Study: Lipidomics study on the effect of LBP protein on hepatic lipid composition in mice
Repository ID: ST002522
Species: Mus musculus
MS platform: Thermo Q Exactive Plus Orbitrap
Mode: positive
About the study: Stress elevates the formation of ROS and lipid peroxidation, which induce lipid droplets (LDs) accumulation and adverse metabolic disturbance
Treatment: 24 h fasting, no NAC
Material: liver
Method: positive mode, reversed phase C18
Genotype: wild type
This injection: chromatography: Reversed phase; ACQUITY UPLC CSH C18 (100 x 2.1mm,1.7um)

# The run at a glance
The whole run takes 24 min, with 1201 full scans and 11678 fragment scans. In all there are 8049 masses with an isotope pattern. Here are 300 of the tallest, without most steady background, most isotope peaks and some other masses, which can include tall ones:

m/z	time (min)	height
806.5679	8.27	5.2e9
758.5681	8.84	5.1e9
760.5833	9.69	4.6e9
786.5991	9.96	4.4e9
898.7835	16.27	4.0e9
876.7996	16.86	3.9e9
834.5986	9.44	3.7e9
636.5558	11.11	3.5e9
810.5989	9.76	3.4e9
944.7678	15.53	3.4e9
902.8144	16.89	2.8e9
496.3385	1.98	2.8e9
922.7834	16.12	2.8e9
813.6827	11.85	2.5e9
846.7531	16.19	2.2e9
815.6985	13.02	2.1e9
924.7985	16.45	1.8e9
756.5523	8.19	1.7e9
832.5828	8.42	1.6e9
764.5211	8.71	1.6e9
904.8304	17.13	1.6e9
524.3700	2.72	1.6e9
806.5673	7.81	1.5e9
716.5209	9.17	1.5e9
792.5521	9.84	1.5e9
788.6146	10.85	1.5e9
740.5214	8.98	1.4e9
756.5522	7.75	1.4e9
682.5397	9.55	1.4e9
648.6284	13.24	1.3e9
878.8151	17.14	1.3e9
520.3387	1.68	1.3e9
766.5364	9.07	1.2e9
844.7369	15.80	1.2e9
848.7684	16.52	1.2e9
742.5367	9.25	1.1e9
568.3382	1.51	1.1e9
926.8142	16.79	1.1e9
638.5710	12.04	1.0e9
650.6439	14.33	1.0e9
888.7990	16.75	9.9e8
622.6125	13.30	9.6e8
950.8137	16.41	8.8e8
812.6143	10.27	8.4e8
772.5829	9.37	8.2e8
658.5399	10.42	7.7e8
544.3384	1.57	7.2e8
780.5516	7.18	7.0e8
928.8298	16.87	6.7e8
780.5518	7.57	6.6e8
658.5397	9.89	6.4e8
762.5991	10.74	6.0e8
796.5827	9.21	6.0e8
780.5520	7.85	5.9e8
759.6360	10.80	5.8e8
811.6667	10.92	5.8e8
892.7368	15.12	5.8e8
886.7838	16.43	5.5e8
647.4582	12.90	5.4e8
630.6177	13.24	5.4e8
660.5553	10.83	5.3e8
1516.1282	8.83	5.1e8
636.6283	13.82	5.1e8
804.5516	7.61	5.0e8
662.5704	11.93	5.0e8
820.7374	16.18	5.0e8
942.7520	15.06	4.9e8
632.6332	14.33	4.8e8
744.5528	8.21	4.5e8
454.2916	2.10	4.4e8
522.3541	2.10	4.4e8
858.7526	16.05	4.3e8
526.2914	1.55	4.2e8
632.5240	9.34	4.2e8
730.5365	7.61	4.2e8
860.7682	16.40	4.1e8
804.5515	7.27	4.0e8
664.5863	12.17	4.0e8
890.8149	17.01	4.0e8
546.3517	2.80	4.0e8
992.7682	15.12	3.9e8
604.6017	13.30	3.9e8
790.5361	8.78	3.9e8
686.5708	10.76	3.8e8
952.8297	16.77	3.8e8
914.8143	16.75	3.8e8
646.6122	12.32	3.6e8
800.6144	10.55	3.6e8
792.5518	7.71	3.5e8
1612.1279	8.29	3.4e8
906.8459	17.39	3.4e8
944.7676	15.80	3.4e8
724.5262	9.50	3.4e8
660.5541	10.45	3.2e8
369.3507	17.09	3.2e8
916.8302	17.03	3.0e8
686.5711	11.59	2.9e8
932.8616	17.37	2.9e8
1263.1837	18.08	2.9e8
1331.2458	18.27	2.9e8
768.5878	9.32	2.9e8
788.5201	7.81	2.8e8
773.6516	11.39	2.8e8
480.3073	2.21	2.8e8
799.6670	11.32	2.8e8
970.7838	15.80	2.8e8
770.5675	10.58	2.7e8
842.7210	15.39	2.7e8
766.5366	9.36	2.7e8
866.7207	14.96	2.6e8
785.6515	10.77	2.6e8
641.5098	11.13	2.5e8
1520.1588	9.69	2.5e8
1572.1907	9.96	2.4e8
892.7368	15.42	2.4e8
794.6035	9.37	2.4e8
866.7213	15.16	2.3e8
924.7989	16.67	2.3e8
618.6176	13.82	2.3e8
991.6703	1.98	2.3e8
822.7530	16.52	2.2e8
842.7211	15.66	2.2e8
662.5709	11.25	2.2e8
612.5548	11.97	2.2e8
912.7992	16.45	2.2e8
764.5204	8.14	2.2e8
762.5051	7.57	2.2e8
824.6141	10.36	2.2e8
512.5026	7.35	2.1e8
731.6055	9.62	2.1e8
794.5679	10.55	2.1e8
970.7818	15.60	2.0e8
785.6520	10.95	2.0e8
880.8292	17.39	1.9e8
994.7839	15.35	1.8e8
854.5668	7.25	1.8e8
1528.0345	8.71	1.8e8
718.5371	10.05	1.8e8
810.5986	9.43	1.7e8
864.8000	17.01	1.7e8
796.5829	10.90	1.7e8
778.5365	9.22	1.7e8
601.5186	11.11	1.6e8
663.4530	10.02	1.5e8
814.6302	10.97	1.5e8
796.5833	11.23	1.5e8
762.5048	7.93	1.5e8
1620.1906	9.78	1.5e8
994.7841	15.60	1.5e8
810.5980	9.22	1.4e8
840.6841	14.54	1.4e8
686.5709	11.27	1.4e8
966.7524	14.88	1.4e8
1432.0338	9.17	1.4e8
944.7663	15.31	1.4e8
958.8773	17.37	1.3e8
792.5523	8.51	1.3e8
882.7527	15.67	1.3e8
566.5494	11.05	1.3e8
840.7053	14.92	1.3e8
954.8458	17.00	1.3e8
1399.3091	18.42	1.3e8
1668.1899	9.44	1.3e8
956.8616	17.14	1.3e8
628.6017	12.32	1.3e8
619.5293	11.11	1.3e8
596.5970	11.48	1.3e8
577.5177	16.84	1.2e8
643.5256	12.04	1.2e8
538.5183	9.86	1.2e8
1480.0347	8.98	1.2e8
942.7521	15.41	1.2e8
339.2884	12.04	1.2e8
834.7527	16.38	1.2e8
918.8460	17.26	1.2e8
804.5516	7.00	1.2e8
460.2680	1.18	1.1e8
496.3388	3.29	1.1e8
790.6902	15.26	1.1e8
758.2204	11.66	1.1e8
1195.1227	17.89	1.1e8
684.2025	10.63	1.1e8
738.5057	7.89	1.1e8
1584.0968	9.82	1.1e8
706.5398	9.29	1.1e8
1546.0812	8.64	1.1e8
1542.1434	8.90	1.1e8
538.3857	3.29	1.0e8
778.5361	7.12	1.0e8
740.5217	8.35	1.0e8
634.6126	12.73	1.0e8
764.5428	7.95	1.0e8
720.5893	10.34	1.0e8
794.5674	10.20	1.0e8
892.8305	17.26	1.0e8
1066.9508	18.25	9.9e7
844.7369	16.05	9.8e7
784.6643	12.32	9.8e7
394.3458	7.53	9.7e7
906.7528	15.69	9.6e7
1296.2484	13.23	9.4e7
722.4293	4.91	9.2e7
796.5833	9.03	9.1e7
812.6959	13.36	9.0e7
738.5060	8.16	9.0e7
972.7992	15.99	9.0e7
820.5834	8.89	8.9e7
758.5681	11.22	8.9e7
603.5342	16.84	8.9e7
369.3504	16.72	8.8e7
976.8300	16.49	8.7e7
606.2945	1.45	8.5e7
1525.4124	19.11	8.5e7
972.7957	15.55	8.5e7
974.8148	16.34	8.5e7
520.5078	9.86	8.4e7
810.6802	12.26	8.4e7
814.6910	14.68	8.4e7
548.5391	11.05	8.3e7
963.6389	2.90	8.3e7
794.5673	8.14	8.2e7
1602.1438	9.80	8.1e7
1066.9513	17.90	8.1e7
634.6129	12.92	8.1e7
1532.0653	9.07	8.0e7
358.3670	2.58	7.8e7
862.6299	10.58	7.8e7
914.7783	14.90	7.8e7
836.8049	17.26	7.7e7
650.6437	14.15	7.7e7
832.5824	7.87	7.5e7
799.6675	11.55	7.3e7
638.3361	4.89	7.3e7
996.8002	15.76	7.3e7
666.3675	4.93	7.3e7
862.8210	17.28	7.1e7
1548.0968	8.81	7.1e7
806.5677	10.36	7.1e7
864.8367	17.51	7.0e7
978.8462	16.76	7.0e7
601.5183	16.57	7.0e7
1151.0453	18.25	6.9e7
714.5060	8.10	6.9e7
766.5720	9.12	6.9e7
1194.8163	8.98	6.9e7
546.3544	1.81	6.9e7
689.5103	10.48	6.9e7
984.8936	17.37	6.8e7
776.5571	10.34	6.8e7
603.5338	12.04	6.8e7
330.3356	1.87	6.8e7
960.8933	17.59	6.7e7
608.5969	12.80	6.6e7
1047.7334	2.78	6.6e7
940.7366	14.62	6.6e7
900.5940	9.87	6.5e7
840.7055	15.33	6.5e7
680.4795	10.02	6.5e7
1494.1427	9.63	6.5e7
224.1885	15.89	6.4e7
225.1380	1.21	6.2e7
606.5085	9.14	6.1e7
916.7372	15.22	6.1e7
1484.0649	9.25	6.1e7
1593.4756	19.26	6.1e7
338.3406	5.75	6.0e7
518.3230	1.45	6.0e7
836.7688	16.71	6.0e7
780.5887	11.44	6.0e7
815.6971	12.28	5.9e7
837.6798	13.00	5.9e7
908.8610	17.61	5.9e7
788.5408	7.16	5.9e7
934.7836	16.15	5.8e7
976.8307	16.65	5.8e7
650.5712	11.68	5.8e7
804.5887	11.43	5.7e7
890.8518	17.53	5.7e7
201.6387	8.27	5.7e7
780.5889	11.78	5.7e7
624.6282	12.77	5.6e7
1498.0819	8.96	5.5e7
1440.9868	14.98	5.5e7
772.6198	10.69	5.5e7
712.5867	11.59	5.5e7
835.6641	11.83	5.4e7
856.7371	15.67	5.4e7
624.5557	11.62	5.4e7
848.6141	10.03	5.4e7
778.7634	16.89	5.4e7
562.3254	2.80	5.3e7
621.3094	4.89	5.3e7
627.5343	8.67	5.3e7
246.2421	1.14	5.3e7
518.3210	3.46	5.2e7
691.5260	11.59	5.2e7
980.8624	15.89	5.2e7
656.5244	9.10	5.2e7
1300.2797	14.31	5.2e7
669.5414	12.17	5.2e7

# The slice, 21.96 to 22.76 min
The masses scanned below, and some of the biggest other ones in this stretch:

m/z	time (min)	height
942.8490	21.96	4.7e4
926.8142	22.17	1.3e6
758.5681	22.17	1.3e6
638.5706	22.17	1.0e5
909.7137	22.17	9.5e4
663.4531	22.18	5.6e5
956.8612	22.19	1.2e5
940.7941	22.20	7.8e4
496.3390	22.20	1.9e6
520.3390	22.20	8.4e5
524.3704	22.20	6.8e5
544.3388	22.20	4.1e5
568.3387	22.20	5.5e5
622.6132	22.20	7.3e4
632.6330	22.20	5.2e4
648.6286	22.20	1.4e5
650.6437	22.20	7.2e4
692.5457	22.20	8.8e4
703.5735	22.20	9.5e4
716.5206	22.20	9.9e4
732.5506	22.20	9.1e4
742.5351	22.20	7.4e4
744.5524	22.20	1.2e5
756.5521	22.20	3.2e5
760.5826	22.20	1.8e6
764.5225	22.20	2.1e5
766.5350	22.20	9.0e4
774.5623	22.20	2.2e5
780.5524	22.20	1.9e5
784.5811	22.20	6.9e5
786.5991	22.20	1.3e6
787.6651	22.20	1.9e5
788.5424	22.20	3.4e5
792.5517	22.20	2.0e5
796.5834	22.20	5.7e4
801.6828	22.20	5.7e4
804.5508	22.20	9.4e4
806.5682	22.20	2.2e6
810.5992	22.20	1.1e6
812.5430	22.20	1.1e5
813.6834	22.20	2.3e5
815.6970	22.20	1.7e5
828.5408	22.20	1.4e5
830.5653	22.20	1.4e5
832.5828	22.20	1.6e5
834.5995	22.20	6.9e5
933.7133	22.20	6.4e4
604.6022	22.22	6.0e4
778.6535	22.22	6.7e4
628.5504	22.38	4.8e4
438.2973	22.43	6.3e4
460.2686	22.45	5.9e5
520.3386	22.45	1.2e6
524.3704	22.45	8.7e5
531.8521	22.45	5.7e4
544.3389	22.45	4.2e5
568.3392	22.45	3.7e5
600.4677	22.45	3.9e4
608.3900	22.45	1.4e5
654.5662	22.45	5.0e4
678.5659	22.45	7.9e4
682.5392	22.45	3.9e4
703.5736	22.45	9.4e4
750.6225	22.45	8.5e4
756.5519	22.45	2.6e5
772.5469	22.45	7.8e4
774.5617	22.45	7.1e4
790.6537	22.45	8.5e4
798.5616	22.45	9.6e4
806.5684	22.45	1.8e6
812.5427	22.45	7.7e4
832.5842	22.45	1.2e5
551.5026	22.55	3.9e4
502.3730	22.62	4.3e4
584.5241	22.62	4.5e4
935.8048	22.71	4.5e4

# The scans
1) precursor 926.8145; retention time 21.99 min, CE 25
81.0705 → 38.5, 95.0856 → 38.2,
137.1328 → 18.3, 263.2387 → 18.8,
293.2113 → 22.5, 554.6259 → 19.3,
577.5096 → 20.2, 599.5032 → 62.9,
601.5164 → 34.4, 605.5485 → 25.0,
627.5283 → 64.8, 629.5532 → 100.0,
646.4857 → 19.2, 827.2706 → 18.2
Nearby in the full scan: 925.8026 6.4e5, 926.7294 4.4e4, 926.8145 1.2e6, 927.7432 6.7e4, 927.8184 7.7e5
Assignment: Ion formula C59H108NO6+; adduct and structure open. (p = 0.99). Class: Glycerolipids.
Annotated peaks:
- 81.0705 C6H9+
- 95.0856 C7H11+
- 137.1328 C10H17+
- 293.2113 C18H29O3+
- 577.5096 C36H67NO4+•
- 599.5032 C39H67O4+
- 629.5532 C41H73O4+

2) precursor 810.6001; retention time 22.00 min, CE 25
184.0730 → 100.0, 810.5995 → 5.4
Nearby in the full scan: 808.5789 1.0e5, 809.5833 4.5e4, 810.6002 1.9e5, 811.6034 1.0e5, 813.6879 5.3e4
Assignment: Ion C46H85NO8P+, likely [M+H]+ of C46H84NO8P; structure open. (p = 1.00). Class: Glycerophospholipids.
Annotated peaks:
- 184.0730 C5H15NO4P+
- 810.5995 C46H85NO8P+ (precursor)

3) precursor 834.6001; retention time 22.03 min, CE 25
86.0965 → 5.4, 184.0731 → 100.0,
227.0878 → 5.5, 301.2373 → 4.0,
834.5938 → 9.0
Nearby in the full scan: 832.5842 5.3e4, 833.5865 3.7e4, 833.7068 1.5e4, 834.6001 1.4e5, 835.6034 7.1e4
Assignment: [M+H]+ of PC 40:6, C48H84NO8P (rule-based lipid annotation).
Annotated peaks:
- 86.0965 C5H12N+
- 184.0731 C5H15NO4P+
- 301.2373 C17H33O4+
- 834.5938 C48H85NO8P+ (precursor)

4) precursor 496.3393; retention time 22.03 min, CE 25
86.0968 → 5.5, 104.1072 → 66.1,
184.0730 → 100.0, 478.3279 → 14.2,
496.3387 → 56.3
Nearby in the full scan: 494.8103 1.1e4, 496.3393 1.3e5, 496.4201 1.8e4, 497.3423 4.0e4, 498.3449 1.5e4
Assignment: lysophosphatidylcholine; LPC 16:0; C24H50NO7P; [M+H]+.
Annotated peaks:
- 86.0968 C5H12N+
- 104.1072 C5H14NO+
- 184.0730 C5H15NO4P+
- 478.3279 C24H49NO6P+ (loss of H2O)
- 496.3387 C24H51NO7P+ (precursor)

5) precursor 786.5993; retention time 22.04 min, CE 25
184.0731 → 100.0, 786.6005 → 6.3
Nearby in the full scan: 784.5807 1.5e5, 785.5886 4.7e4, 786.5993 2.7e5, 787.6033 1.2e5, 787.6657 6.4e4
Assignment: Fragments are those of a phosphatidylcholine. Mass fits PC 36:2, C44H84NO8P, as [M+H]+.
Annotated peaks:
- 184.0731 C5H15NO4P+
- 786.6005 C44H85NO8P+ (precursor)

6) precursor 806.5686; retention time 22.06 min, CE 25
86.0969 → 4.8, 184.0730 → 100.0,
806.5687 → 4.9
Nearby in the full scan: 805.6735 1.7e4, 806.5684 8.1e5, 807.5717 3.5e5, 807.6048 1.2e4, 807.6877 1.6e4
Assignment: Lipid PC 38:6 (C46H80NO8P, [M+H]+); chains and positions are not fixed. (p = 0.97).
Annotated peaks:
- 86.0969 C5H12N+
- 184.0730 C5H15NO4P+
- 806.5687 C46H81NO8P+ (precursor)

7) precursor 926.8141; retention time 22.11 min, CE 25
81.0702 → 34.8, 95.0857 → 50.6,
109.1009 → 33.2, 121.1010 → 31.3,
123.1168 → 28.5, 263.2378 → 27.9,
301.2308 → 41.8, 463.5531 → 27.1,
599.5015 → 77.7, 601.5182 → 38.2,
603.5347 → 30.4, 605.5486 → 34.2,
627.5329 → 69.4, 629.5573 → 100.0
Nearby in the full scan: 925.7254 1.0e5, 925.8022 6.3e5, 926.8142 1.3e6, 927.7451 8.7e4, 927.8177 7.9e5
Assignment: Ion formula C59H108NO6+; adduct and structure open. (p = 0.98). Class: Glycerolipids.
Annotated peaks:
- 81.0702 C6H9+
- 95.0857 C7H11+
- 109.1009 C8H13+
- 121.1010 C9H13+
- 123.1168 C9H15+
- 263.2378 C18H31O+
- 601.5182 C39H69O4+
- 603.5347 C39H71O4+
- 605.5486 C39H73O4+
- 627.5329 C41H71O4+

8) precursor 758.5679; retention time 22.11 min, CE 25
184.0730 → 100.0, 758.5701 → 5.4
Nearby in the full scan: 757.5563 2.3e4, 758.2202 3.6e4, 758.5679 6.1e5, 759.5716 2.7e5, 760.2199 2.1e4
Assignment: PC 34:2, C42H80NO8P, [M+H]+; phosphatidylcholine by its class-specific fragments.
Annotated peaks:
- 184.0730 C5H15NO4P+
- 758.5701 C42H81NO8P+ (precursor)

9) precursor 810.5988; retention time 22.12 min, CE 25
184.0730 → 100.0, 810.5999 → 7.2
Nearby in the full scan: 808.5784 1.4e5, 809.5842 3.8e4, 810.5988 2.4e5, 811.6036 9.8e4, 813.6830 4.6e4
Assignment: Ion C46H85NO8P+, likely [M+H]+ of C46H84NO8P; structure open. (p = 1.00). Class: Glycerophospholipids.
Annotated peaks:
- 184.0730 C5H15NO4P+
- 810.5999 C46H85NO8P+ (precursor)

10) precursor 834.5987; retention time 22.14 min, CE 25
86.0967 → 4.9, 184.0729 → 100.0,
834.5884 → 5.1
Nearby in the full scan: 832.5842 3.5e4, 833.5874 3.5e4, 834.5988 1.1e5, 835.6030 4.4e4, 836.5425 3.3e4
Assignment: Fragments are those of a phosphatidylcholine. Mass fits PC 40:6, C48H84NO8P, as [M+H]+.
Annotated peaks:
- 86.0967 C5H12N+
- 184.0729 C5H15NO4P+

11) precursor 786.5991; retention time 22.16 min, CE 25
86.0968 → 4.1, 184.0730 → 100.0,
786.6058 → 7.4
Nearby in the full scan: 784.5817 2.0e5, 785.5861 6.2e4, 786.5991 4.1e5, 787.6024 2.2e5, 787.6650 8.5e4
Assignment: Ion formula C44H85NO8P+; adduct and structure open. (p = 1.00). Class: Glycerophospholipids.
Annotated peaks:
- 86.0968 C5H12N+
- 184.0730 C5H15NO4P+
- 786.6058 C44H85NO8P+ (precursor)

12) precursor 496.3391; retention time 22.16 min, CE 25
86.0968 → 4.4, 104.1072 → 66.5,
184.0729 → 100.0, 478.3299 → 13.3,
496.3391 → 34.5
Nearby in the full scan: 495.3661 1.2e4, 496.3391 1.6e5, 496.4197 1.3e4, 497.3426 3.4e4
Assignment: Fragments are those of a lysophosphatidylcholine. Mass fits LPC 16:0, C24H50NO7P, as [M+H]+.
Annotated peaks:
- 86.0968 C5H12N+
- 104.1072 C5H14NO+
- 184.0729 C5H15NO4P+
- 478.3299 C24H49NO6P+ (loss of H2O)
- 496.3391 C24H51NO7P+ (precursor)

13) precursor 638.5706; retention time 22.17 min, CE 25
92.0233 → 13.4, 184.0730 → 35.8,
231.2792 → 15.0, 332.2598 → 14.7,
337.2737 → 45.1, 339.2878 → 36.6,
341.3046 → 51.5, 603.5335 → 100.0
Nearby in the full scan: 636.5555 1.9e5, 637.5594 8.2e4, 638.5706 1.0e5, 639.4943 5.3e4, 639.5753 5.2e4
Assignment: Fragments are those of a diacylglycerol. Mass fits DG 36:2, C39H72O5, as [M+NH4]+. Sum composition; the individual chains are not resolved.
Annotated peaks:
- 332.2598 C21H34NO2+
- 337.2737 C21H37O3+
- 341.3046 C21H41O3+
- 603.5335 C39H71O4+ (loss of H2O + NH3)

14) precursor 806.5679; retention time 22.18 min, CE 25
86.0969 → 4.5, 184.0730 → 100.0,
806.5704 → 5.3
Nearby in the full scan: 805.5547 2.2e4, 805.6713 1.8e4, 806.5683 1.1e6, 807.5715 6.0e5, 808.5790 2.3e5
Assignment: Lipid PC 38:6 (C46H80NO8P, [M+H]+); chains and positions are not fixed. (p = 0.97).
Annotated peaks:
- 86.0969 C5H12N+
- 184.0730 C5H15NO4P+
- 806.5704 C46H81NO8P+ (precursor)

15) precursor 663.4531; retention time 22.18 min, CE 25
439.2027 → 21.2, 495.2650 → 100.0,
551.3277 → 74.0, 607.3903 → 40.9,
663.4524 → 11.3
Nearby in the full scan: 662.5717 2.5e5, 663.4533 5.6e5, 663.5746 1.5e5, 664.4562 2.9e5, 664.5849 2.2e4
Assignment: Putatively Tris(2,4-di-tert-butylphenyl)phosphate (C42H63O4P, [M+H]+): CC(C)(C)c1ccc(OP(=O)(Oc2ccc(C(C)(C)C)cc2C(C)(C)C)Oc2ccc(C(C)(C)C)cc2C(C)(C)C)c(C(C)(C)C)c1. Class: Organic acids and derivatives > Organic phosphoric acids and derivatives.
Annotated peaks:
- 439.2027 C26H32O4P+
- 495.2650 C30H40O4P+
- 551.3277 C34H48O4P+
- 607.3903 C38H56O4P+ (loss of C4H8)
- 663.4524 C42H64O4P+ (precursor)

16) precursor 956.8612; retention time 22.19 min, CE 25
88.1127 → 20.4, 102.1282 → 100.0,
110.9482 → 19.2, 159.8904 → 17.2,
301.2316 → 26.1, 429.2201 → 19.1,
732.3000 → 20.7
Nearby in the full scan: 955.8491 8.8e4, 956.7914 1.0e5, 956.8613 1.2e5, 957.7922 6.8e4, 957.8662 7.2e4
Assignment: Best ion formula, uncertain: C61H114NO6+. (p = 0.78) Class: Glycerolipids.

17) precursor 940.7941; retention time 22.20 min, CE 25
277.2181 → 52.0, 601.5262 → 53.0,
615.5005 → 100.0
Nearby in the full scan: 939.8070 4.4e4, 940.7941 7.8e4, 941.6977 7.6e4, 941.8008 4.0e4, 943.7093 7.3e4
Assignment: Best ion formula, uncertain: C59H106NO7+. (p = 0.78).
Annotated peaks:
- 615.5005 C39H67O5+

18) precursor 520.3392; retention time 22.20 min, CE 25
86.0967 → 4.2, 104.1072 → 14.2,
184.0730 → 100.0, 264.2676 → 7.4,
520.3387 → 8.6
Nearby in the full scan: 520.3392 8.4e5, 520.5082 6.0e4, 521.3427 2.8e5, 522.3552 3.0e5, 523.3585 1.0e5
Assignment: [M+H]+ of LPC 18:2, C26H50NO7P (rule-based lipid annotation).
Annotated peaks:
- 86.0967 C5H12N+
- 104.1072 C5H14NO+
- 184.0730 C5H15NO4P+
- 520.3387 C26H51NO7P+ (precursor)

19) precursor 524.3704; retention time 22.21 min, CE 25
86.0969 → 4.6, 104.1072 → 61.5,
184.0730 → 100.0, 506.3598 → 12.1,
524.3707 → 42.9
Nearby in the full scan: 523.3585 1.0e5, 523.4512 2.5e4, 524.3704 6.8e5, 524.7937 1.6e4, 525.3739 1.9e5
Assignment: LPC 18:0, C26H54NO7P, [M+H]+; lysophosphatidylcholine by its class-specific fragments.
Annotated peaks:
- 86.0969 C5H12N+
- 104.1072 C5H14NO+
- 184.0730 C5H15NO4P+
- 506.3598 C26H53NO6P+ (loss of H2O)
- 524.3707 C26H55NO7P+ (precursor)

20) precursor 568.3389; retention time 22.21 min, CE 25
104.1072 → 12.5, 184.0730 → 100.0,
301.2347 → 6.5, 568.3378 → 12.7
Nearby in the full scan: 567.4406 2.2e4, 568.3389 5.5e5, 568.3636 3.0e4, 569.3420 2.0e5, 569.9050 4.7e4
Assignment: LPC 22:6, C30H50NO7P, [M+H]+; lysophosphatidylcholine by its class-specific fragments.
Annotated peaks:
- 104.1072 C5H14NO+
- 184.0730 C5H15NO4P+
- 568.3378 C30H51NO7P+ (precursor)

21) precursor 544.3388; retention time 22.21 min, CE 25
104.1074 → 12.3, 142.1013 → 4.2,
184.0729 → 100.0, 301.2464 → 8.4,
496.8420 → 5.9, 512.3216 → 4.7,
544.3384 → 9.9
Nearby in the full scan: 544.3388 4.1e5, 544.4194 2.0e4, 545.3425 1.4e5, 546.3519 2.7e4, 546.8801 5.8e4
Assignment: Level 3: LPC 20:4 | C28H50NO7P | [M+H]+.
Annotated peaks:
- 104.1074 C5H14NO+
- 184.0729 C5H15NO4P+
- 544.3384 C28H51NO7P+ (precursor)

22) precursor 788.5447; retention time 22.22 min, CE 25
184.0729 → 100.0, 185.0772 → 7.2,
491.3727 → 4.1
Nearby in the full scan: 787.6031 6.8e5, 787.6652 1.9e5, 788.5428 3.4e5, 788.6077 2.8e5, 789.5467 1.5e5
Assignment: Likely the lipid PS 36:2 (C42H78NO10P, [M+H]+). (p = 0.84) The spectrum may be mixed.
Annotated peaks:
- 184.0729 C5H15NO4P+
- 491.3727 C30H51O5+

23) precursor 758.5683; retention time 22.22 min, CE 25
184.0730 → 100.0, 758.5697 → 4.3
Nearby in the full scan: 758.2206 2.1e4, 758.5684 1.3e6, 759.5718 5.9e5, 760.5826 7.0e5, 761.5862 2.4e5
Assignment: Lipid PC 34:2 (C42H80NO8P, [M+H]+); chains and positions are not fixed. (p = 0.99).
Annotated peaks:
- 184.0730 C5H15NO4P+
- 758.5697 C42H81NO8P+ (precursor)

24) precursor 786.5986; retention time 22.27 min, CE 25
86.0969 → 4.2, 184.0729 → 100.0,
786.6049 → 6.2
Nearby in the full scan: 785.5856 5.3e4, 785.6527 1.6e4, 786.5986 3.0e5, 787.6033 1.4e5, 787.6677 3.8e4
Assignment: Ion formula C44H85NO8P+; adduct and structure open. (p = 1.00). Class: Glycerophospholipids.
Annotated peaks:
- 86.0969 C5H12N+
- 184.0729 C5H15NO4P+
- 786.6049 C44H85NO8P+ (precursor)

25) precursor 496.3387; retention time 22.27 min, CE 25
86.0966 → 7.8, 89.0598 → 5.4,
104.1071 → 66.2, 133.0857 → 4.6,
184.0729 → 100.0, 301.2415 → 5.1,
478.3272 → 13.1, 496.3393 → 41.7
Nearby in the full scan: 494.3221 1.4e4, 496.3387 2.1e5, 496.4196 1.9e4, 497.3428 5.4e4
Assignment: LPC 16:0, C24H50NO7P, [M+H]+; lysophosphatidylcholine by its class-specific fragments. Branching and the place of the chain on the backbone are not determined.
Annotated peaks:
- 86.0966 C5H12N+
- 104.1071 C5H14NO+
- 184.0729 C5H15NO4P+
- 496.3393 C24H51NO7P+ (precursor)

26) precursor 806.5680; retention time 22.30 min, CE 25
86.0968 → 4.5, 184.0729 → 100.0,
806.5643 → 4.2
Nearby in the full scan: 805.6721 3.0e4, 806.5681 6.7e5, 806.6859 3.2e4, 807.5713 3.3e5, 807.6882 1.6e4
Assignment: Lipid PC 38:6 (C46H80NO8P, [M+H]+); chains and positions are not fixed. (p = 0.96).
Annotated peaks:
- 86.0968 C5H12N+
- 184.0729 C5H15NO4P+
- 806.5643 C46H81NO8P+ (precursor)

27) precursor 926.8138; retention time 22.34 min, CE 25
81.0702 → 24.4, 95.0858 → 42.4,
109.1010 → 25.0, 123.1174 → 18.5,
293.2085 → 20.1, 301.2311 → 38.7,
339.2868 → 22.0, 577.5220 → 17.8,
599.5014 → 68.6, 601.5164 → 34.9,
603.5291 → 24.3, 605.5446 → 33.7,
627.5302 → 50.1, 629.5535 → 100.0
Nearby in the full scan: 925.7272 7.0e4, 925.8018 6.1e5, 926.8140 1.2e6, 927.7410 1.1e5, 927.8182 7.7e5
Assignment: [M+NH4]+ of TG 56:5, C59H104O6 (rule-based lipid annotation). Only the total of carbons and double bonds is known.
Annotated peaks:
- 81.0702 C6H9+
- 95.0858 C7H11+
- 109.1010 C8H13+
- 123.1174 C9H15+
- 577.5220 C37H69O4+
- 629.5535 C41H73O4+

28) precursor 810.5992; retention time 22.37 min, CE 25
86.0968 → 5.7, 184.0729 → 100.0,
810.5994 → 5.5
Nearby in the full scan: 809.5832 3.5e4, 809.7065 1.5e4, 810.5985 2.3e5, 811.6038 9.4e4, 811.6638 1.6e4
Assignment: Fragments are those of a phosphatidylcholine. Mass fits PC 38:4, C46H84NO8P, as [M+H]+.
Annotated peaks:
- 86.0968 C5H12N+
- 184.0729 C5H15NO4P+
- 810.5994 C46H85NO8P+ (precursor)

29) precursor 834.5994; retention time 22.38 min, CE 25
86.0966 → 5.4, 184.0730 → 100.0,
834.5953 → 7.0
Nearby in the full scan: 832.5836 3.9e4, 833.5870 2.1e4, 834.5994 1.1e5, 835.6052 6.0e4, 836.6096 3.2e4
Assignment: PC 40:6, C48H84NO8P, [M+H]+; phosphatidylcholine by its class-specific fragments.
Annotated peaks:
- 86.0966 C5H12N+
- 184.0730 C5H15NO4P+
- 834.5953 C48H85NO8P+ (precursor)

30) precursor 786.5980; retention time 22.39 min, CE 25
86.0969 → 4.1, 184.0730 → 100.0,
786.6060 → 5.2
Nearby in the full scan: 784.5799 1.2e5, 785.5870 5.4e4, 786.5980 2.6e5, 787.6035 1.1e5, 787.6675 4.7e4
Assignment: PC 36:2, C44H84NO8P, [M+H]+; phosphatidylcholine by its class-specific fragments.
Annotated peaks:
- 86.0969 C5H12N+
- 184.0730 C5H15NO4P+
- 786.6060 C44H85NO8P+ (precursor)

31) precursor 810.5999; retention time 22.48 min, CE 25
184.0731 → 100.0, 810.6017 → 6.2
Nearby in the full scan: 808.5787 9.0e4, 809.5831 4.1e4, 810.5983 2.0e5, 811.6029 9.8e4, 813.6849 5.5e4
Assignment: Fragments are those of a phosphatidylcholine. Mass fits PC 38:4, C46H84NO8P, as [M+H]+.
Annotated peaks:
- 184.0731 C5H15NO4P+
- 810.6017 C46H85NO8P+ (precursor)

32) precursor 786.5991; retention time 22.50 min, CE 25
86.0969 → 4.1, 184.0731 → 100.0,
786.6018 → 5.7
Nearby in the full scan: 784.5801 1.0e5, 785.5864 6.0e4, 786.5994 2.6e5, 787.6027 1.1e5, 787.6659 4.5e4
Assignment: Ion formula C44H85NO8P+; adduct and structure open. (p = 1.00). Class: Glycerophospholipids.
Annotated peaks:
- 86.0969 C5H12N+
- 184.0731 C5H15NO4P+
- 786.6018 C44H85NO8P+ (precursor)

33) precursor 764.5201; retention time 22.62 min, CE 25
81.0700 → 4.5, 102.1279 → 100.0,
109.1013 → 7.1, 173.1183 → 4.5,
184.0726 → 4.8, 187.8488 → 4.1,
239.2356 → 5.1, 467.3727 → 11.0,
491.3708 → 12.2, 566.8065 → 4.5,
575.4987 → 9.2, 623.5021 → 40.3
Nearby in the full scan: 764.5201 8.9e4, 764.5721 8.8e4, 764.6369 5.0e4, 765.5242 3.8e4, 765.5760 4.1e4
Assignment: Ion C43H75NO8P+, likely [M+H]+ of C43H74NO8P; structure open. This scan alone may not settle the call. (p = 0.91) The spectrum may be mixed.
Annotated peaks:
- 81.0700 C6H9+
- 102.1279 C6H16N+
- 109.1013 C8H13+
- 173.1183 C9H17O3+
- 467.3727 C28H51O5+

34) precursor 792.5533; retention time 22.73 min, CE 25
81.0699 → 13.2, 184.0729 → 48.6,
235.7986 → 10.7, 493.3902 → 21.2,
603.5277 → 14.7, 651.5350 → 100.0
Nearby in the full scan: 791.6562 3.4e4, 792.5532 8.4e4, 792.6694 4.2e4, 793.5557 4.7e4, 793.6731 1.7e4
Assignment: Best ion formula, uncertain: C45H79NO8P+. (p = 0.89). Class: Glycerophospholipids.
Annotated peaks:
- 81.0699 C6H9+
- 184.0729 C5H15NO4P+
- 493.3902 C30H53O5+
- 651.5350 C43H71O4+

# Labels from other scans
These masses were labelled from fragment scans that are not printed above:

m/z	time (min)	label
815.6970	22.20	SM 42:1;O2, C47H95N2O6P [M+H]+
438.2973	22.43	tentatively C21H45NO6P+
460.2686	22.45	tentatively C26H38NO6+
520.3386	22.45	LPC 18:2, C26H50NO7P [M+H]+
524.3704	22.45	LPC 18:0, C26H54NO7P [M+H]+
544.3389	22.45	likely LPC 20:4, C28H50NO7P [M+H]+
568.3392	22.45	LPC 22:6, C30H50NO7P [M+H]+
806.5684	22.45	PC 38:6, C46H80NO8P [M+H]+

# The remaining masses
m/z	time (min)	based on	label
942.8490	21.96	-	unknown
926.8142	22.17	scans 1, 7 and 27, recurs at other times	TG 56:5, C59H104O6 [M+NH4]+ (perhaps background, or a peak's tail)
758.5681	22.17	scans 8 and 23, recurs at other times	PC 34:2, C42H80NO8P [M+H]+ (perhaps background, or a peak's tail)
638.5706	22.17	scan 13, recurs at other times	DG 36:2, C39H72O5 [M+NH4]+ (perhaps background, or a peak's tail)
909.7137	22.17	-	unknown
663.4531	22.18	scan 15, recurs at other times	putatively Tris(2,4-di-tert-butylphenyl)phosphate, C42H63O4P [M+H]+, usually a lab contaminant (perhaps background, or a peak's tail)
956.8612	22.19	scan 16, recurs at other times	tentatively C61H114NO6+ (perhaps background, or a peak's tail)
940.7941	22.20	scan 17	tentatively C59H106NO7+
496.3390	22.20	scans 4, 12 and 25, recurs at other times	LPC 16:0, C24H50NO7P [M+H]+ (perhaps background, or a peak's tail)
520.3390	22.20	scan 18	LPC 18:2, C26H50NO7P [M+H]+
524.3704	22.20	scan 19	LPC 18:0, C26H54NO7P [M+H]+
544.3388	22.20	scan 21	LPC 20:4, C28H50NO7P [M+H]+
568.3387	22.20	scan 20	LPC 22:6, C30H50NO7P [M+H]+
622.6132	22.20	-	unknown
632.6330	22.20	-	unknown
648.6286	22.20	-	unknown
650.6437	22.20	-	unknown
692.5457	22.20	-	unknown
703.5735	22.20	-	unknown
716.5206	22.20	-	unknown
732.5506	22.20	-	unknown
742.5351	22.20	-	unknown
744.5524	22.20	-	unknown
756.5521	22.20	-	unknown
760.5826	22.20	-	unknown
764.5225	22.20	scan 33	probably C43H74NO8P [M+H]+ (the spectrum may be mixed)
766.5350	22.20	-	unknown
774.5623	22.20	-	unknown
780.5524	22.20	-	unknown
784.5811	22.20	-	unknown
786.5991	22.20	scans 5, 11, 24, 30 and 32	PC 36:2, C44H84NO8P [M+H]+
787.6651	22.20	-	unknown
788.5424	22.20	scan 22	likely PS 36:2, C42H78NO10P [M+H]+ (the spectrum may be mixed)
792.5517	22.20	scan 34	tentatively C45H79NO8P+
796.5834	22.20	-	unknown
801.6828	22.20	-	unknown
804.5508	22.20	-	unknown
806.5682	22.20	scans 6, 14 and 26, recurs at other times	PC 38:6, C46H80NO8P [M+H]+ (perhaps background, or a peak's tail)
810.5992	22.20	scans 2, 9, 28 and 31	PC 38:4, C46H84NO8P [M+H]+
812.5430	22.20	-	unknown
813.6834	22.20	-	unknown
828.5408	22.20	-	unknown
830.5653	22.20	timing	probably [M+2Na-H]+ of the molecule that gives 786.5991 (PC 36:2)
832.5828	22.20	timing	probably [M+Na]+ of the molecule that gives 810.5992 (PC 38:4)
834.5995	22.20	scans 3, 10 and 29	PC 40:6, C48H84NO8P [M+H]+
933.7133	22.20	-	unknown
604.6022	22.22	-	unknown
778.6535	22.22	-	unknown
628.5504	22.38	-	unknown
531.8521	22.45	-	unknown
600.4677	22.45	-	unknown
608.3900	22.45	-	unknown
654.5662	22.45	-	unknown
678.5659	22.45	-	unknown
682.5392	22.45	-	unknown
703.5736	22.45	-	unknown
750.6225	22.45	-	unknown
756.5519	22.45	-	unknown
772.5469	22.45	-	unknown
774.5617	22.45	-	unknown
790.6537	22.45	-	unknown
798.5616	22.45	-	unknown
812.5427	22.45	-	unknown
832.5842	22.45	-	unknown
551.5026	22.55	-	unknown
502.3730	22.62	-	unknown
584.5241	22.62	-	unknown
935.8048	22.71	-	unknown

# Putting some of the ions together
- At 22.20 min, 2 masses probably come from one molecule, PC 36:2 (C44H84NO8P): 786.5991 [M+H]+ and 830.5653 [M+2Na-H]+.
- At 22.20 min, 2 masses probably come from one molecule, PC 38:4 (C46H84NO8P): 810.5992 [M+H]+ and 832.5828 [M+Na]+.